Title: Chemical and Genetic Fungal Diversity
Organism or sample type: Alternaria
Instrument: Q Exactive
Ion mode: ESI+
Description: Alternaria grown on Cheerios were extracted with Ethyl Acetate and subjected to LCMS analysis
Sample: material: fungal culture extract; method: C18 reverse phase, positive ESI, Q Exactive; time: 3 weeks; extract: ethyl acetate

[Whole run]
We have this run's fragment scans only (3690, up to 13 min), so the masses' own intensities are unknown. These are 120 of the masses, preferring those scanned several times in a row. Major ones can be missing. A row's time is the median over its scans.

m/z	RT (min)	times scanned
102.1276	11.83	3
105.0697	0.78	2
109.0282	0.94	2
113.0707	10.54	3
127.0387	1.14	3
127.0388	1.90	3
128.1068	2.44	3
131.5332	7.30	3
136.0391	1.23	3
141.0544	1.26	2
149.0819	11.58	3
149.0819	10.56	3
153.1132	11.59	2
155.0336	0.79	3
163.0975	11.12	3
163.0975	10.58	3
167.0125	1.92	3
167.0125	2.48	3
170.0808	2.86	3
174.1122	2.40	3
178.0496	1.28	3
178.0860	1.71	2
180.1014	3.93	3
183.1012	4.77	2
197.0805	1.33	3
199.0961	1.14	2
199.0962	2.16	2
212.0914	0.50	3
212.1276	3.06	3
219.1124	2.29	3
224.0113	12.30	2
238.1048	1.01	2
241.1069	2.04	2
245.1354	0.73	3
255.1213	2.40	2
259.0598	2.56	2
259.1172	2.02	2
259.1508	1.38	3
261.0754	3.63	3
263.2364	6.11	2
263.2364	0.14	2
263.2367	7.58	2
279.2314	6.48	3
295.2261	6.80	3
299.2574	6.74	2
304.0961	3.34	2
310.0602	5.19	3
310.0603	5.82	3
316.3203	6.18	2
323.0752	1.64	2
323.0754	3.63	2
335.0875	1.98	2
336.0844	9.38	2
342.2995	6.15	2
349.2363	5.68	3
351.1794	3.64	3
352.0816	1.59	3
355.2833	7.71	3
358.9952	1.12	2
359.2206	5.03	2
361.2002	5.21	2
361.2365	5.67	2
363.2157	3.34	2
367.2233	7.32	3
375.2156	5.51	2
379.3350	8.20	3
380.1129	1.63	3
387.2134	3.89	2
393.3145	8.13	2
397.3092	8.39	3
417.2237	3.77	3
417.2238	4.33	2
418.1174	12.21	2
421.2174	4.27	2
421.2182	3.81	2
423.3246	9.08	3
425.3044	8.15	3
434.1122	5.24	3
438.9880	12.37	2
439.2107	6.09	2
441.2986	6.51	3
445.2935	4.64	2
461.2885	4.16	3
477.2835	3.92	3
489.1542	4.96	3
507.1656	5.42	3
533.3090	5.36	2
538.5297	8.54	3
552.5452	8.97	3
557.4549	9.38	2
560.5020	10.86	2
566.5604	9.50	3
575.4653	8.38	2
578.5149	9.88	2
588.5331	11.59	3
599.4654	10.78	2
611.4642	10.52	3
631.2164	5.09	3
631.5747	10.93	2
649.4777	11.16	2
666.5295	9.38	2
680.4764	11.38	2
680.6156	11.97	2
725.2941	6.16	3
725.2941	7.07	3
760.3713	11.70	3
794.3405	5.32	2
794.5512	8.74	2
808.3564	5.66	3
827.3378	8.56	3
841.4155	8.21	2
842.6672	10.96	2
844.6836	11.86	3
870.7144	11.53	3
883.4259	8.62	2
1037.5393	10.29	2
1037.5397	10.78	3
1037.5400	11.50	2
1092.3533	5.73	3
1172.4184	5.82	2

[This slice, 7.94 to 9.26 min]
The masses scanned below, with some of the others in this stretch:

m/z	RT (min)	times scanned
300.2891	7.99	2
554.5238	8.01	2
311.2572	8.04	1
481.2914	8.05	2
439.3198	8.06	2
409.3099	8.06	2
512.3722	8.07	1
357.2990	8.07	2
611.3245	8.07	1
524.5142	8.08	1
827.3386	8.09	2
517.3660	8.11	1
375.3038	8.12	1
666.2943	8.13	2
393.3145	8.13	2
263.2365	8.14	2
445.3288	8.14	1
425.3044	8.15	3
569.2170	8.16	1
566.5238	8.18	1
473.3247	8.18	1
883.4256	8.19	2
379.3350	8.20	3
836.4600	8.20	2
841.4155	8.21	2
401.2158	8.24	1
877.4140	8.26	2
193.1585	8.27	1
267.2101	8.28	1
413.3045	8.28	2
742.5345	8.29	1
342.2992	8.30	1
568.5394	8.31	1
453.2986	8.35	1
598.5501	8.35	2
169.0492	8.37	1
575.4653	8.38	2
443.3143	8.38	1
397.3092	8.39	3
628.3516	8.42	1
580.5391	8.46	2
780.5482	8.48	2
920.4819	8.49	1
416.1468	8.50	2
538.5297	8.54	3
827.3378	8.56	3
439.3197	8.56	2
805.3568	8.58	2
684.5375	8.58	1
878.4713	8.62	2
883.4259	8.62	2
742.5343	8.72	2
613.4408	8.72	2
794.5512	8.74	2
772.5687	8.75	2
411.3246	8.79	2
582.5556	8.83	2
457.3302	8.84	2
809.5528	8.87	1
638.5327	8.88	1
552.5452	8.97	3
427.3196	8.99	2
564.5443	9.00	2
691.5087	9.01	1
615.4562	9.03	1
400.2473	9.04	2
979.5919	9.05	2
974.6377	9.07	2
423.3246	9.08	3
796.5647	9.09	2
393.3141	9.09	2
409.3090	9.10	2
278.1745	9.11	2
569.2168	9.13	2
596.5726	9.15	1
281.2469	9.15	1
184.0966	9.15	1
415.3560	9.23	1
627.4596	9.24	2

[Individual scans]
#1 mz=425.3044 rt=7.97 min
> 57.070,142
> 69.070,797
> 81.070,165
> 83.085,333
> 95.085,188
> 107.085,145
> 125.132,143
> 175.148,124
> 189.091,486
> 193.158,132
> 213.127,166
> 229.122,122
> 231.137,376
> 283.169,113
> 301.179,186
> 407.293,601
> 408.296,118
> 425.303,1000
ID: Ion formula C28H41O3+; adduct and structure open. (p = 1.00).
Peak assignments: 57.070 C4H9+; 69.070 C5H9+; 81.070 C6H9+; 83.085 C6H11+; 95.085 C7H11+; 107.085 C8H11+; 125.132 C9H17+; 175.148 C13H19+; 189.091 C12H13O2+; 193.158 C13H21O+; 213.127 C15H17O+; 229.122 C15H17O2+ (C13H24O lost); 231.137 C15H19O2+ (C13H22O lost); 283.169 C19H23O2+ (C9H18O lost); 301.179 C19H25O3+ (C9H16 lost); 407.293 C28H39O2+ (H2O lost); 425.303 C28H41O3+ (precursor)

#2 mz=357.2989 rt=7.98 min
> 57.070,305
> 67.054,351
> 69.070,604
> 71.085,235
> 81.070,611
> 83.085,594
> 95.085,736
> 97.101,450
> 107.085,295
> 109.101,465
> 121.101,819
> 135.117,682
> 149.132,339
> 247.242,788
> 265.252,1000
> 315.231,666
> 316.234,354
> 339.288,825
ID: C21H40O4, seen as [M+H]+: MG 18:1. Belongs to monoacylglycerol.
Peak assignments: 57.070 C4H9+; 67.054 C5H7+; 69.070 C5H9+; 71.085 C5H11+; 81.070 C6H9+; 83.085 C6H11+; 95.085 C7H11+; 97.101 C7H13+; 107.085 C8H11+; 109.101 C8H13+; 135.117 C10H15+; 149.132 C11H17+; 247.242 C18H31+; 265.252 C18H33O+ (C3H8O3 lost); 339.288 C21H39O3+ (H2O lost)

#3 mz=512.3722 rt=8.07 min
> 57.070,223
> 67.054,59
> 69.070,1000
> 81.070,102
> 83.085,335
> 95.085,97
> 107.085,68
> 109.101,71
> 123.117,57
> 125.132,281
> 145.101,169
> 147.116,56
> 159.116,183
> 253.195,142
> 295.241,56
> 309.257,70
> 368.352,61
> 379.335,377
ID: Best ion formula, uncertain: C32H50NO4+. (p = 0.60).
Peak assignments: 57.070 C4H9+; 67.054 C5H7+; 69.070 C5H9+; 81.070 C6H9+; 83.085 C6H11+; 95.085 C7H11+; 107.085 C8H11+; 109.101 C8H13+; 123.117 C9H15+; 125.132 C9H17+; 145.101 C11H13+; 147.116 C11H15+; 159.116 C12H15+; 253.195 C19H25+; 295.241 C22H31+; 309.257 C23H33+; 379.335 C28H43+ (C4H7NO4 lost)

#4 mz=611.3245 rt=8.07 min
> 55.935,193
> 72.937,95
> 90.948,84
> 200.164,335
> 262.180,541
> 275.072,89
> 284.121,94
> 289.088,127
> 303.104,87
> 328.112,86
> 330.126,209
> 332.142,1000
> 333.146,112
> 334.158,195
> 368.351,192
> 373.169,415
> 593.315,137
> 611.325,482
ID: Candidate ion formulas, none certain: C33H47N4O5S+, score 0.18. Precursor loses H2O to 593.315.

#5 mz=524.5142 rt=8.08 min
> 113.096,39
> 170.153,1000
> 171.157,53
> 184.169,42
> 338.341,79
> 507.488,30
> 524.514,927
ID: C32H66N3O2+; most likely C32H65N3O2 as [M+H]+. No structure assigned. (p = 0.86). Class: Fatty Acyls.
Peak assignments: 170.153 C10H20NO+; 184.169 C11H22NO+; 338.341 C22H44NO+ (C10H22N2O lost); 524.514 C32H66N3O2+ (precursor)

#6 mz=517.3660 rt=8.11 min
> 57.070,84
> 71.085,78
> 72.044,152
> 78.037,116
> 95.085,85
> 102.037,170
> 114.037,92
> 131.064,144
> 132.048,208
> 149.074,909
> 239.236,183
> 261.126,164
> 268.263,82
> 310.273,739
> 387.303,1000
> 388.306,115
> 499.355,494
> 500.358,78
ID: C27H53N2O5S+; most likely C27H52N2O5S as [M+H]+. No structure assigned. (p = 0.98). Class: Fatty Acyls.
Peak assignments: 57.070 C4H9+; 71.085 C5H11+; 72.044 C3H6NO+; 78.037 C2H8NS+; 95.085 C7H11+; 102.037 C4H8NS+; 114.037 C5H8NS+; 131.064 C5H11N2S+; 132.048 C5H10NOS+; 149.074 C5H13N2OS+; 239.236 C16H31O+; 268.263 C17H34NO+; 310.273 C19H36NO2+; 387.303 C21H43N2O2S+ (C6H10O3 lost); 499.355 C27H51N2O4S+ (H2O lost)
Structure candidates for C27H52N2O5S [M+H]+, most likely first: CCCCCCCCCCCCCCCC(=O)SCCNC(=O)CCNC(=O)C(O)C(C)(C)CO (in silico) (0.14); CC(C)CCCCCCCCCCCCC(=O)SCCNC(=O)CCNC(=O)C(O)C(C)(C)CO (in silico) (0.03); none of these (0.83)

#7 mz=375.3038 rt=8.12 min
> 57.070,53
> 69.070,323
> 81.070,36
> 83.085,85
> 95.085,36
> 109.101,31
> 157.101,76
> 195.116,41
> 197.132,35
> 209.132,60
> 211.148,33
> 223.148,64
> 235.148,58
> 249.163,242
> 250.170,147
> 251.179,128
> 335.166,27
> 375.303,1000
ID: Ion formula C28H39+; adduct and structure open. (p = 1.00).
Peak assignments: 57.070 C4H9+; 69.070 C5H9+; 81.070 C6H9+; 83.085 C6H11+; 95.085 C7H11+; 109.101 C8H13+; 157.101 C12H13+; 195.116 C15H15+ (C13H24 lost); 197.132 C15H17+ (C13H22 lost); 209.132 C16H17+ (C12H22 lost); 211.148 C16H19+ (C12H20 lost); 223.148 C17H19+ (C11H20 lost); 235.148 C18H19+ (C10H20 lost); 249.163 C19H21+ (C9H18 lost); 250.170 C19H22+•; 251.179 C19H23+ (C9H16 lost); 375.303 C28H39+ (precursor)

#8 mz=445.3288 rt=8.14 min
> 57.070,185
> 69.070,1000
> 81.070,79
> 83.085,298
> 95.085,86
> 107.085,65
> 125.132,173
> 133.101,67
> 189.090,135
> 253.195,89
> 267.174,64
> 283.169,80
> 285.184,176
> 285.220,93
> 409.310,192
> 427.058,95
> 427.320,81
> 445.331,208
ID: C28H45O4+; most likely C28H44O4 as [M+H]+. No structure assigned. (p = 0.91).
Peak assignments: 57.070 C4H9+; 69.070 C5H9+; 81.070 C6H9+; 83.085 C6H11+; 95.085 C7H11+; 107.085 C8H11+; 125.132 C9H17+; 133.101 C10H13+; 189.090 C12H13O2+; 253.195 C19H25+ (C9H20O4 lost); 285.184 C19H25O2+ (C9H20O2 lost); 285.220 C20H29O+ (C8H16O3 lost); 409.310 C28H41O2+ (2 H2O lost); 427.320 C28H43O3+ (H2O lost); 445.331 C28H45O4+ (precursor)
Structure candidates for C28H44O4 [M+H]+, most likely first: 3beta,5alpha,9alpha-trihydroxyergosta-7,22-dien-6-one, CC(C)C(C)C=CC(C)C1CCC2C3=CC(=O)C4(O)CC(O)CCC4(C)C3(O)CCC21C (0.32); CC(C)C(C)C=CC(C)C1CCC2C1(C)CCC1C23OOC2(C=C3O)CC(O)CCC12C (0.07); 5,9-Epidioxy-3-hydroxyergost-7-en-6-one, CC(C)C(C)CCC(C)C1CCC2C3=CC(=O)C45CC(O)CCC4(C)C3(CCC21C)OO5 (0.04); CC(C)C(C)C=CC(C)C1CCC2C1(C)CCC1C23OOC2(CC(O)CCC12C)C1OC13 (0.03); none of these (0.54)

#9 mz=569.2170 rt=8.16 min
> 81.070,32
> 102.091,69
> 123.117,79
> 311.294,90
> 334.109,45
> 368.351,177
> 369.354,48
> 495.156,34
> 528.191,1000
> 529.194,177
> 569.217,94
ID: Best ion formula, uncertain: C31H27FN8NaO+. Another ion of the same compound would help confirm this. (p = 0.80).
Peak assignments: 102.091 C5H12NO+; 123.117 C9H15+; 528.191 C29H24FN7NaO+ (C2H3N lost); 569.217 C31H27FN8NaO+ (precursor)

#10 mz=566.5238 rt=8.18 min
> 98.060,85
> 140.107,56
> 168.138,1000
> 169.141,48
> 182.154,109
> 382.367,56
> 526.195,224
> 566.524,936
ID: Level 4: C34H67N3O3 | [M+H]+.
Peak assignments: 98.060 C5H8NO+; 140.107 C8H14NO+; 168.138 C10H18NO+; 182.154 C11H20NO+; 382.367 C24H48NO2+ (C10H20N2O lost); 566.524 C34H68N3O3+ (precursor)

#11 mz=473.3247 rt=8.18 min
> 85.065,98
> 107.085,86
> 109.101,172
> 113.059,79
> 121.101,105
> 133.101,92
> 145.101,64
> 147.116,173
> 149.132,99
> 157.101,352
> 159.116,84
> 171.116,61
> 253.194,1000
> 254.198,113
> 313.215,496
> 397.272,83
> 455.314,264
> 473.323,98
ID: Ion formula C29H45O5+; adduct and structure open. (p = 1.00).
Peak assignments: 85.065 C5H9O+; 107.085 C8H11+; 109.101 C8H13+; 113.059 C6H9O2+; 133.101 C10H13+; 145.101 C11H13+; 147.116 C11H15+; 149.132 C11H17+; 157.101 C12H13+; 159.116 C12H15+; 171.116 C13H15+; 253.194 C19H25+; 313.215 C21H29O2+ (C8H16O3 lost); 397.272 C26H37O3+ (C3H8O2 lost); 455.314 C29H43O4+ (H2O lost); 473.323 C29H45O5+ (precursor)

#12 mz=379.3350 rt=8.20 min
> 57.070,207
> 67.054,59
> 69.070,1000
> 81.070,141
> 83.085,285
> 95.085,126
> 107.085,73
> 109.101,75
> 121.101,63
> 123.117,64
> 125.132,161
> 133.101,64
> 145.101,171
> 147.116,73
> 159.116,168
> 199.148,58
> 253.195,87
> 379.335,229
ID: Ion formula C28H43+; adduct and structure open. (p = 1.00). Class: Steroids and steroid derivatives.
Peak assignments: 57.070 C4H9+; 67.054 C5H7+; 69.070 C5H9+; 81.070 C6H9+; 83.085 C6H11+; 95.085 C7H11+; 107.085 C8H11+; 109.101 C8H13+; 123.117 C9H15+; 125.132 C9H17+; 133.101 C10H13+; 145.101 C11H13+; 147.116 C11H15+; 159.116 C12H15+; 199.148 C15H19+ (C13H24 lost); 253.195 C19H25+ (C9H18 lost); 379.335 C28H43+ (precursor)
Structure candidates, most likely first: Ergosterol, CC(C)C(C)C=CC(C)C1CCC2C3=CC=C4CC(O)CCC4(C)C3CCC21C as [M+H-H2O]+ (0.26); CC(C)C(C)C=CC(C)C1CCC2C3C(O)C=C4CC(O)CCC4(C)C3CCC12C as [M+H-2H2O]+ (0.08); CC1=C(C=CC2=CCCC3(C)C2CCC3C(C)C=CC(C)C(C)C)CC(O)CC1 as [M+H-H2O]+ (0.04); ergosta-7,22-diene-3beta,6beta-diol, CC(C)C(C)C=CC(C)C1CCC2C3=CC(O)C4CC(O)CCC4(C)C3CCC21C as [M+H-2H2O]+ (0.03); none of these (0.59)

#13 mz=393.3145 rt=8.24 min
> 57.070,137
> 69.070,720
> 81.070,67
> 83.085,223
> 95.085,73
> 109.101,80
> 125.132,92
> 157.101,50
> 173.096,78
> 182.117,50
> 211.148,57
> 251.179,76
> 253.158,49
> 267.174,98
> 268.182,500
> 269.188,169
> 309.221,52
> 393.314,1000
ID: Ion formula C28H41O+; adduct and structure open. (p = 0.95).
Peak assignments: 57.070 C4H9+; 69.070 C5H9+; 81.070 C6H9+; 83.085 C6H11+; 95.085 C7H11+; 109.101 C8H13+; 125.132 C9H17+; 157.101 C12H13+; 173.096 C12H13O+; 211.148 C16H19+ (C12H22O lost); 251.179 C19H23+ (C9H18O lost); 253.158 C18H21O+ (C10H20 lost); 267.174 C19H23O+ (C9H18 lost); 268.182 C19H24O+•; 309.221 C22H29O+ (C6H12 lost); 393.314 C28H41O+ (precursor)

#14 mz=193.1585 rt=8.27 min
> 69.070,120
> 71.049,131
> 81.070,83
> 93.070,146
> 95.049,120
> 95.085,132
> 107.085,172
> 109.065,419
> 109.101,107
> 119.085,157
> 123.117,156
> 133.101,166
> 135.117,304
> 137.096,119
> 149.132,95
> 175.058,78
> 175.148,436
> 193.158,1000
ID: Ion formula C13H21O+; adduct and structure open. (p = 1.00).
Peak assignments: 69.070 C5H9+ (C8H12O lost); 71.049 C4H7O+ (C9H14 lost); 81.070 C6H9+ (C7H12O lost); 93.070 C7H9+ (C6H12O lost); 95.049 C6H7O+ (C7H14 lost); 95.085 C7H11+ (C6H10O lost); 107.085 C8H11+ (C5H10O lost); 109.065 C7H9O+ (C6H12 lost); 109.101 C8H13+ (C5H8O lost); 119.085 C9H11+ (C4H10O lost); 123.117 C9H15+ (C4H6O lost); 133.101 C10H13+ (C3H8O lost); 135.117 C10H15+ (C3H6O lost); 137.096 C9H13O+ (C4H8 lost); 149.132 C11H17+ (C2H4O lost); 175.148 C13H19+ (H2O lost); 193.158 C13H21O+ (precursor)
Structure candidates for C13H20O [M+H]+, most likely first: Ionone, CC(=O)C=CC1C(C)=CCCC1(C)C (0.39); pseudoionone, CC(=O)C=CC=C(C)CCC=C(C)C (0.10); 7-methyl-4-propan-2-yl-1,3,3a,4,5,7a-hexahydroinden-2-one, CC1=CCC(C(C)C)C2CC(=O)CC12 (0.04); none of these (0.47)

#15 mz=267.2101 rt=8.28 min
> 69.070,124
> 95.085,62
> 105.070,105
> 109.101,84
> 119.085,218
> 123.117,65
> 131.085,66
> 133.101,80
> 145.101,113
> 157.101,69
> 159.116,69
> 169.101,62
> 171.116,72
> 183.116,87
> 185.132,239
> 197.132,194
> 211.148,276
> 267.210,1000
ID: Ion formula C20H27+; adduct and structure open. (p = 1.00).
Peak assignments: 69.070 C5H9+ (C15H18 lost); 95.085 C7H11+ (C13H16 lost); 105.070 C8H9+ (C12H18 lost); 109.101 C8H13+ (C12H14 lost); 119.085 C9H11+ (C11H16 lost); 123.117 C9H15+ (C11H12 lost); 131.085 C10H11+ (C10H16 lost); 133.101 C10H13+ (C10H14 lost); 145.101 C11H13+ (C9H14 lost); 157.101 C12H13+ (C8H14 lost); 159.116 C12H15+ (C8H12 lost); 169.101 C13H13+ (C7H14 lost); 171.116 C13H15+ (C7H12 lost); 183.116 C14H15+ (C6H12 lost); 185.132 C14H17+ (C6H10 lost); 197.132 C15H17+ (C5H10 lost); 211.148 C16H19+ (C4H8 lost); 267.210 C20H27+ (precursor)

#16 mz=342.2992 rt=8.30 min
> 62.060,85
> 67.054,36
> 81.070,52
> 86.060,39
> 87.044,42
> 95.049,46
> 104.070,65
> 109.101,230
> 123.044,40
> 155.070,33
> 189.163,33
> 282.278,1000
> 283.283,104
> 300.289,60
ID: C20H40NO3+; most likely C20H39NO3 as [M+H]+. No structure assigned. (p = 0.97).
Peak assignments: 62.060 C2H8NO+; 81.070 C6H9+; 87.044 C4H7O2+; 95.049 C6H7O+; 104.070 C4H10NO2+; 109.101 C8H13+; 282.278 C18H36NO+ (C2H4O2 lost); 300.289 C18H38NO2+ (C2H2O lost)
Structure candidates for C20H39NO3 [M+H]+, most likely first: 2-(hexadecanoylamino)ethyl acetate, CCCCCCCCCCCCCCCC(=O)NCCOC(C)=O (0.25); none of these (0.75)

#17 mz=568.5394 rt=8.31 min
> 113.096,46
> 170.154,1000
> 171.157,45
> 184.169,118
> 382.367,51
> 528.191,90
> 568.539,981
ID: Formula only (level 4): C34H69N3O3, [M+H]+.
Peak assignments: 113.096 C7H13O+; 170.154 C10H20NO+; 184.169 C11H22NO+; 382.367 C24H48NO2+ (C10H22N2O lost); 568.539 C34H70N3O3+ (precursor)

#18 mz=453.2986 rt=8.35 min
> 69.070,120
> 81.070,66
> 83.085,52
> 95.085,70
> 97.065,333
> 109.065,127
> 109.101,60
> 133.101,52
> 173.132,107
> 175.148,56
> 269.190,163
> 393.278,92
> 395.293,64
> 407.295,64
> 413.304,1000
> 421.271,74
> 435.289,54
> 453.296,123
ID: Best ion formula, uncertain: C29H41O4+. (p = 0.81).
Peak assignments: 69.070 C5H9+; 81.070 C6H9+; 83.085 C6H11+; 95.085 C7H11+; 97.065 C6H9O+; 109.065 C7H9O+; 109.101 C8H13+; 133.101 C10H13+; 173.132 C13H17+; 175.148 C13H19+; 269.190 C19H25O+ (C10H16O3 lost); 393.278 C27H37O2+ (C2H4O2 lost); 395.293 C27H39O2+ (C2H2O2 lost); 407.295 C28H39O2+ (CH2O2 lost); 435.289 C29H39O3+ (H2O lost); 453.296 C29H41O4+ (precursor)

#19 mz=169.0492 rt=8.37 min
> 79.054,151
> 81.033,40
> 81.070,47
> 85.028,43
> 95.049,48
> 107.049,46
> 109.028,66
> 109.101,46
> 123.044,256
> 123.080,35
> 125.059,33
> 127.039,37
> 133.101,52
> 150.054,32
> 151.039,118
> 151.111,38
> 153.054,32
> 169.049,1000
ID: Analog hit: 2-(hydroxymethyl)benzoic acid | O=C(O)c1ccccc1CO | [M+H]+ | delta +15.9949 | +O. So [M+H]+ of C8H8O4. The link is tentative.
Peak assignments: 79.054 C6H7+ (C2H2O4 lost); 81.033 C5H5O+ (C3H4O3 lost); 81.070 C6H9+ (C2O4 lost); 85.028 C4H5O2+ (C4H4O2 lost); 95.049 C6H7O+ (C2H2O3 lost); 107.049 C7H7O+ (CH2O3 lost); 109.028 C6H5O2+ (C2H4O2 lost); 123.044 C7H7O2+ (CH2O2 lost); 125.059 C7H9O2+ (CO2 lost); 127.039 C6H7O3+ (C2H2O lost); 151.039 C8H7O3+ (H2O lost); 169.049 C8H9O4+ (precursor)

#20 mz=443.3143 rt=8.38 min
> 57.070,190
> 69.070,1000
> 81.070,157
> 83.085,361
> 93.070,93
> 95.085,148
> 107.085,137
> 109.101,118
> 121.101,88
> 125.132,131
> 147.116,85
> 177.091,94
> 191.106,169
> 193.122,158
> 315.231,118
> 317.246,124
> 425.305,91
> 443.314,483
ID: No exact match. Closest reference: Ergosterol peroxide, CC(C)C(C)C=CC(C)C1CCC2C1(C)CCC1C23C=CC2(CC(O)CCC12C)OO3 ([M+H]+ 429.3363), shifted by +13.9793 (+O -H2). Ion C28H43O4+, neutral C28H42O4. Treat the relationship as a lead only.
Peak assignments: 57.070 C4H9+; 69.070 C5H9+; 81.070 C6H9+; 83.085 C6H11+; 93.070 C7H9+; 95.085 C7H11+; 107.085 C8H11+; 109.101 C8H13+; 147.116 C11H15+; 191.106 C12H15O2+; 425.305 C28H41O3+ (H2O lost); 443.314 C28H43O4+ (precursor)

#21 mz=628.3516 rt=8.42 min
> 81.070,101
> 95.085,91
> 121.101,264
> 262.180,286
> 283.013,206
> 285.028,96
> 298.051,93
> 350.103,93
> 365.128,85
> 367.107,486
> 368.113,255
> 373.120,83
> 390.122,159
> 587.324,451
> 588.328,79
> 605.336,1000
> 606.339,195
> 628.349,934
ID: Small ions: 95.085 C7H11+, 81.070 C6H9+.

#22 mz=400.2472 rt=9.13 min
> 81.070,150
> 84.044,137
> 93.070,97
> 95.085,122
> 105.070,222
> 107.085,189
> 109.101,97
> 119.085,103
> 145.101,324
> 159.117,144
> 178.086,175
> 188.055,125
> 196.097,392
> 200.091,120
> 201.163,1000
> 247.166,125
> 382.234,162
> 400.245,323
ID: [M+H]+ of C24H33NO4. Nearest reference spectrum Altersetin, C1=CC(C=CC=CC)C(C)(C(O)=C2C(=O)C(C(C)O)N=C2O)C2CCC(C)CC12; the fit is partial, so an isomer is as likely. Ambiguous: CC=CC=CC1C=CC2CC(C)CCC2C1(C)C(=O)c1c(O)[nH]c(C(C)O)c1O fits too. Class: Pyrrolines.
Peak assignments: 81.070 C6H9+; 84.044 C4H6NO+; 93.070 C7H9+; 95.085 C7H11+; 105.070 C8H9+; 107.085 C8H11+; 109.101 C8H13+; 119.085 C9H11+; 145.101 C11H13+; 159.117 C12H15+; 178.086 C10H12NO2+; 196.097 C10H14NO3+; 201.163 C15H21+ (C9H13NO4 lost); 400.245 C24H34NO4+ (precursor)

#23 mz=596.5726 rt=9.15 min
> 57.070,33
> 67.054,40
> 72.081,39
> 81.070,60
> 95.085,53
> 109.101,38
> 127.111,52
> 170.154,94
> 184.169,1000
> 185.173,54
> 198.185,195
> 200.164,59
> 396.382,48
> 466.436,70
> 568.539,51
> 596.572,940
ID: Candidate ion formulas, none certain: C36H74N3O3+, score 0.33. Small ions: 170.154 C10H20NO+, 127.111 C8H15O+, 95.085 C7H11+, 81.070 C6H9+.

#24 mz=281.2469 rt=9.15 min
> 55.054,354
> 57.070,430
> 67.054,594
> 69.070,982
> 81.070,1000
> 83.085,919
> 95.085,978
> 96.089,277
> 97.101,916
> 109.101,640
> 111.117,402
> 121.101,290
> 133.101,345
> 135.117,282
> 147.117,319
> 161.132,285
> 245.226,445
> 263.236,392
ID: Ion formula C18H33O2+; adduct and structure open. (p = 1.00). Class: Fatty Acyls.
Peak assignments: 55.054 C4H7+; 57.070 C4H9+; 67.054 C5H7+; 69.070 C5H9+; 81.070 C6H9+; 83.085 C6H11+ (C12H22O2 lost); 95.085 C7H11+ (C11H22O2 lost); 97.101 C7H13+ (C11H20O2 lost); 109.101 C8H13+ (C10H20O2 lost); 111.117 C8H15+ (C10H18O2 lost); 133.101 C10H13+; 135.117 C10H15+ (C8H18O2 lost); 147.117 C11H15+; 245.226 C18H29+ (2 H2O lost); 263.236 C18H31O+ (H2O lost)

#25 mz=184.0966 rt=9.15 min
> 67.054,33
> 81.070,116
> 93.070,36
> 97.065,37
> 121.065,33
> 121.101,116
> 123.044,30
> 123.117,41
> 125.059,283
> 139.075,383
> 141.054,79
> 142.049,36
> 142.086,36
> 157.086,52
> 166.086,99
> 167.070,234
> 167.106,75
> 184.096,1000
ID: Ion formula C9H14NO3+; adduct and structure open. (p = 1.00).
Peak assignments: 67.054 C5H7+ (C4H7NO3 lost); 81.070 C6H9+ (C3H5NO3 lost); 93.070 C7H9+ (C2H5NO3 lost); 97.065 C6H9O+ (C3H5NO2 lost); 121.065 C8H9O+ (CH5NO2 lost); 123.044 C7H7O2+ (C2H7NO lost); 125.059 C7H9O2+ (C2H5NO lost); 139.075 C8H11O2+ (CH3NO lost); 141.054 C7H9O3+ (C2H5N lost); 142.049 C6H8NO3+ (C3H6 lost); 142.086 C7H12NO2+ (C2H2O lost); 157.086 C8H13O3+ (HCN lost); 166.086 C9H12NO2+ (H2O lost); 167.070 C9H11O3+ (NH3 lost); 184.096 C9H14NO3+ (precursor)
Structure candidates for C9H13NO3 [M+H]+, most likely first: 3-Aipta, CC(=O)C1=C(O)C(C(C)C)NC1=O (0.18); none of these (0.82)

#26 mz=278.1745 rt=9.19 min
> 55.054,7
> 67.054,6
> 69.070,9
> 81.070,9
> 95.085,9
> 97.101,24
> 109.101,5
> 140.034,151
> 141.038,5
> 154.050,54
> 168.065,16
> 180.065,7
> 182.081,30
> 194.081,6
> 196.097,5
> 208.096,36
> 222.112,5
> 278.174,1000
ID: C16H24NO3+; most likely C16H23NO3 as [M+H]+. No structure assigned. (p = 0.90).
Peak assignments: 55.054 C4H7+; 67.054 C5H7+; 69.070 C5H9+; 81.070 C6H9+ (C10H15NO3 lost); 95.085 C7H11+ (C9H13NO3 lost); 97.101 C7H13+ (C9H11NO3 lost); 140.034 C6H6NO3+ (C10H18 lost); 154.050 C7H8NO3+ (C9H16 lost); 168.065 C8H10NO3+ (C8H14 lost); 180.065 C9H10NO3+ (C7H14 lost); 182.081 C9H12NO3+ (C7H12 lost); 194.081 C10H12NO3+ (C6H12 lost); 208.096 C11H14NO3+ (C5H10 lost); 278.174 C16H24NO3+ (precursor)
Structure candidates for C16H23NO3 [M+H]+, most likely first: Cordypyridone B, C=CC1(C)CC(C)CC(C)C1c1c(O)ccn(O)c1=O (0.33); CC1CC(C)C2c3c(ccn(O)c3=O)OC(C)C2(C)C1 (0.16); C=CCC1CC(C)CC(C)C1c1c(O)ccn(O)c1=O (0.12); Hypocrellutin A, CC1CC(C)C2c3c(ccn(O)c3=O)OC(C)(C1)C2C (0.10); none of these (0.29)

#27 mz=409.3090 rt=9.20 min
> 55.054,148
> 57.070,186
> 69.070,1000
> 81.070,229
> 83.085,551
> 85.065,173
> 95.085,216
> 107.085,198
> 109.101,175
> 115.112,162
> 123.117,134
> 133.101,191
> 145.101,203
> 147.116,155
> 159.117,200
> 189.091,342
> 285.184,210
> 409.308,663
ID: Ion formula C28H41O2+; adduct and structure open. (p = 1.00).
Peak assignments: 55.054 C4H7+; 57.070 C4H9+; 69.070 C5H9+; 81.070 C6H9+; 83.085 C6H11+; 85.065 C5H9O+; 95.085 C7H11+; 107.085 C8H11+; 109.101 C8H13+; 115.112 C7H15O+; 123.117 C9H15+; 133.101 C10H13+; 145.101 C11H13+; 147.116 C11H15+; 159.117 C12H15+; 189.091 C12H13O2+; 285.184 C19H25O2+ (C9H16 lost); 409.308 C28H41O2+ (precursor)

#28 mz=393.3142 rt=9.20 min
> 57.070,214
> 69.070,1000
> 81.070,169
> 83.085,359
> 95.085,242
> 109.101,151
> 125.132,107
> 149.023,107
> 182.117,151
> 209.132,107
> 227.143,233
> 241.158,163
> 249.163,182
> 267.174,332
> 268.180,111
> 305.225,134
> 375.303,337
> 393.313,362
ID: Ion formula C28H41O+; adduct and structure open. (p = 0.96). Class: Steroids and steroid derivatives.
Peak assignments: 57.070 C4H9+; 69.070 C5H9+; 81.070 C6H9+; 83.085 C6H11+; 95.085 C7H11+; 109.101 C8H13+; 125.132 C9H17+; 209.132 C16H17+ (C12H24O lost); 227.143 C16H19O+ (C12H22 lost); 241.158 C17H21O+ (C11H20 lost); 249.163 C19H21+ (C9H20O lost); 267.174 C19H23O+ (C9H18 lost); 305.225 C23H29+ (C5H12O lost); 375.303 C28H39+ (H2O lost); 393.313 C28H41O+ (precursor)

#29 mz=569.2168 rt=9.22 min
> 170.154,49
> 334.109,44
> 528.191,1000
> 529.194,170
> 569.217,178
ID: Candidate ion formulas, none certain: C35H29N4O4+, score 0.12.

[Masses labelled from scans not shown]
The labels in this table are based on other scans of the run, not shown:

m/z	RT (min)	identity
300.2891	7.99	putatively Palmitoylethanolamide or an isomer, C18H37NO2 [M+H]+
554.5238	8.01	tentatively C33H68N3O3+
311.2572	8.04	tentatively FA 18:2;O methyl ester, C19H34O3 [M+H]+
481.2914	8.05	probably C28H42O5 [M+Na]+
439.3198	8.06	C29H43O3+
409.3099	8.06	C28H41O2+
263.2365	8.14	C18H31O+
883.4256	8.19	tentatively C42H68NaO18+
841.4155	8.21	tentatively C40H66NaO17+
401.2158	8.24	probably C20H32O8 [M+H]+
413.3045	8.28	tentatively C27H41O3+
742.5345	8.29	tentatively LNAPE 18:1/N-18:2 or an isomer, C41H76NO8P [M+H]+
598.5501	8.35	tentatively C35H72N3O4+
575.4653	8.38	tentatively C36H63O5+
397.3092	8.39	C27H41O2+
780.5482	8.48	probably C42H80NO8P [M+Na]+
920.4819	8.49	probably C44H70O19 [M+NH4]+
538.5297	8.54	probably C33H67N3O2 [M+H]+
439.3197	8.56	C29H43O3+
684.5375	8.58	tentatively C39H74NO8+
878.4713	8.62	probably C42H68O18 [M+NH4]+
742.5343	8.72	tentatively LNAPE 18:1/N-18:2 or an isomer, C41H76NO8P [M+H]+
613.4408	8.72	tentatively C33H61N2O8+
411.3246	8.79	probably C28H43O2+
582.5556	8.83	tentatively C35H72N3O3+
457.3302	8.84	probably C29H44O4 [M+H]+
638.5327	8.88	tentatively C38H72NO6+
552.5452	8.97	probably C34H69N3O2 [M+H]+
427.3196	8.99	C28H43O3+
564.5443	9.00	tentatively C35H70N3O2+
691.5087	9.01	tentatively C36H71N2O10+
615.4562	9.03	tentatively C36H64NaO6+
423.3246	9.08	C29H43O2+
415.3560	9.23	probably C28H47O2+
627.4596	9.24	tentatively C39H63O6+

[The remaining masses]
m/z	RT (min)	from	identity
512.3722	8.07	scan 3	tentatively C32H50NO4+
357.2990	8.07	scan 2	putatively MG 18:1, C21H40O4 [M+H]+
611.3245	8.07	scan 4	unlabelled
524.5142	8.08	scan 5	probably C32H65N3O2 [M+H]+
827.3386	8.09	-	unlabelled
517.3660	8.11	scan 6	probably C27H52N2O5S [M+H]+
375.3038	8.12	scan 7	C28H39+
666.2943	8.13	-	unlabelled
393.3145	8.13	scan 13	C28H41O+
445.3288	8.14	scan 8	probably C28H44O4 [M+H]+
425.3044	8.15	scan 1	C28H41O3+
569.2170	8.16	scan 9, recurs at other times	tentatively C31H27FN8NaO+ (perhaps background, or a peak's tail)
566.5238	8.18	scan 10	probably C34H67N3O3 [M+H]+
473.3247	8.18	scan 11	C29H45O5+
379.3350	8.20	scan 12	C28H43+
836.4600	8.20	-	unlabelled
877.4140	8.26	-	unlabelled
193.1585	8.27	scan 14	C13H21O+
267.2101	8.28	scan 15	C20H27+
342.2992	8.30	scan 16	probably C20H39NO3 [M+H]+
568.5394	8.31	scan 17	probably C34H69N3O3 [M+H]+
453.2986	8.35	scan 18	tentatively C29H41O4+
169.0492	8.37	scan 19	probably C8H8O4 [M+H]+
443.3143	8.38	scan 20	probably C28H42O4 [M+H]+
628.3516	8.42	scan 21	unlabelled
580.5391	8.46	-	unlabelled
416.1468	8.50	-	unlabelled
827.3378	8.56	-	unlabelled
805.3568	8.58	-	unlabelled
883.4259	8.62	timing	probably [M+Na]+ of the molecule that gives 878.4713 (C42H68O18)
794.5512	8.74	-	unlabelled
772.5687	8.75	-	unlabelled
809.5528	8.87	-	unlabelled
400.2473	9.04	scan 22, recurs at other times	tentatively Altersetin or an isomer, C24H33NO4 [M+H]+ (perhaps background, or a peak's tail)
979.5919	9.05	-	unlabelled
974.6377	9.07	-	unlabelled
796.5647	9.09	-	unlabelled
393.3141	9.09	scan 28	C28H41O+
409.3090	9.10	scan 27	C28H41O2+
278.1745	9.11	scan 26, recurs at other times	probably C16H23NO3 [M+H]+ (perhaps background, or a peak's tail)
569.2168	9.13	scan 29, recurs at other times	unlabelled (perhaps background, or a peak's tail)
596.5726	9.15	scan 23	unlabelled
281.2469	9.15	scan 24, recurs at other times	C18H33O2+ (perhaps background, or a peak's tail)
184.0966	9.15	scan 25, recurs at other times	C9H14NO3+ (perhaps background, or a peak's tail)

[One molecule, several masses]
- At 8.62 min, 2 masses probably come from one molecule, C42H68O18: 878.4713 [M+NH4]+ and 883.4259 [M+Na]+.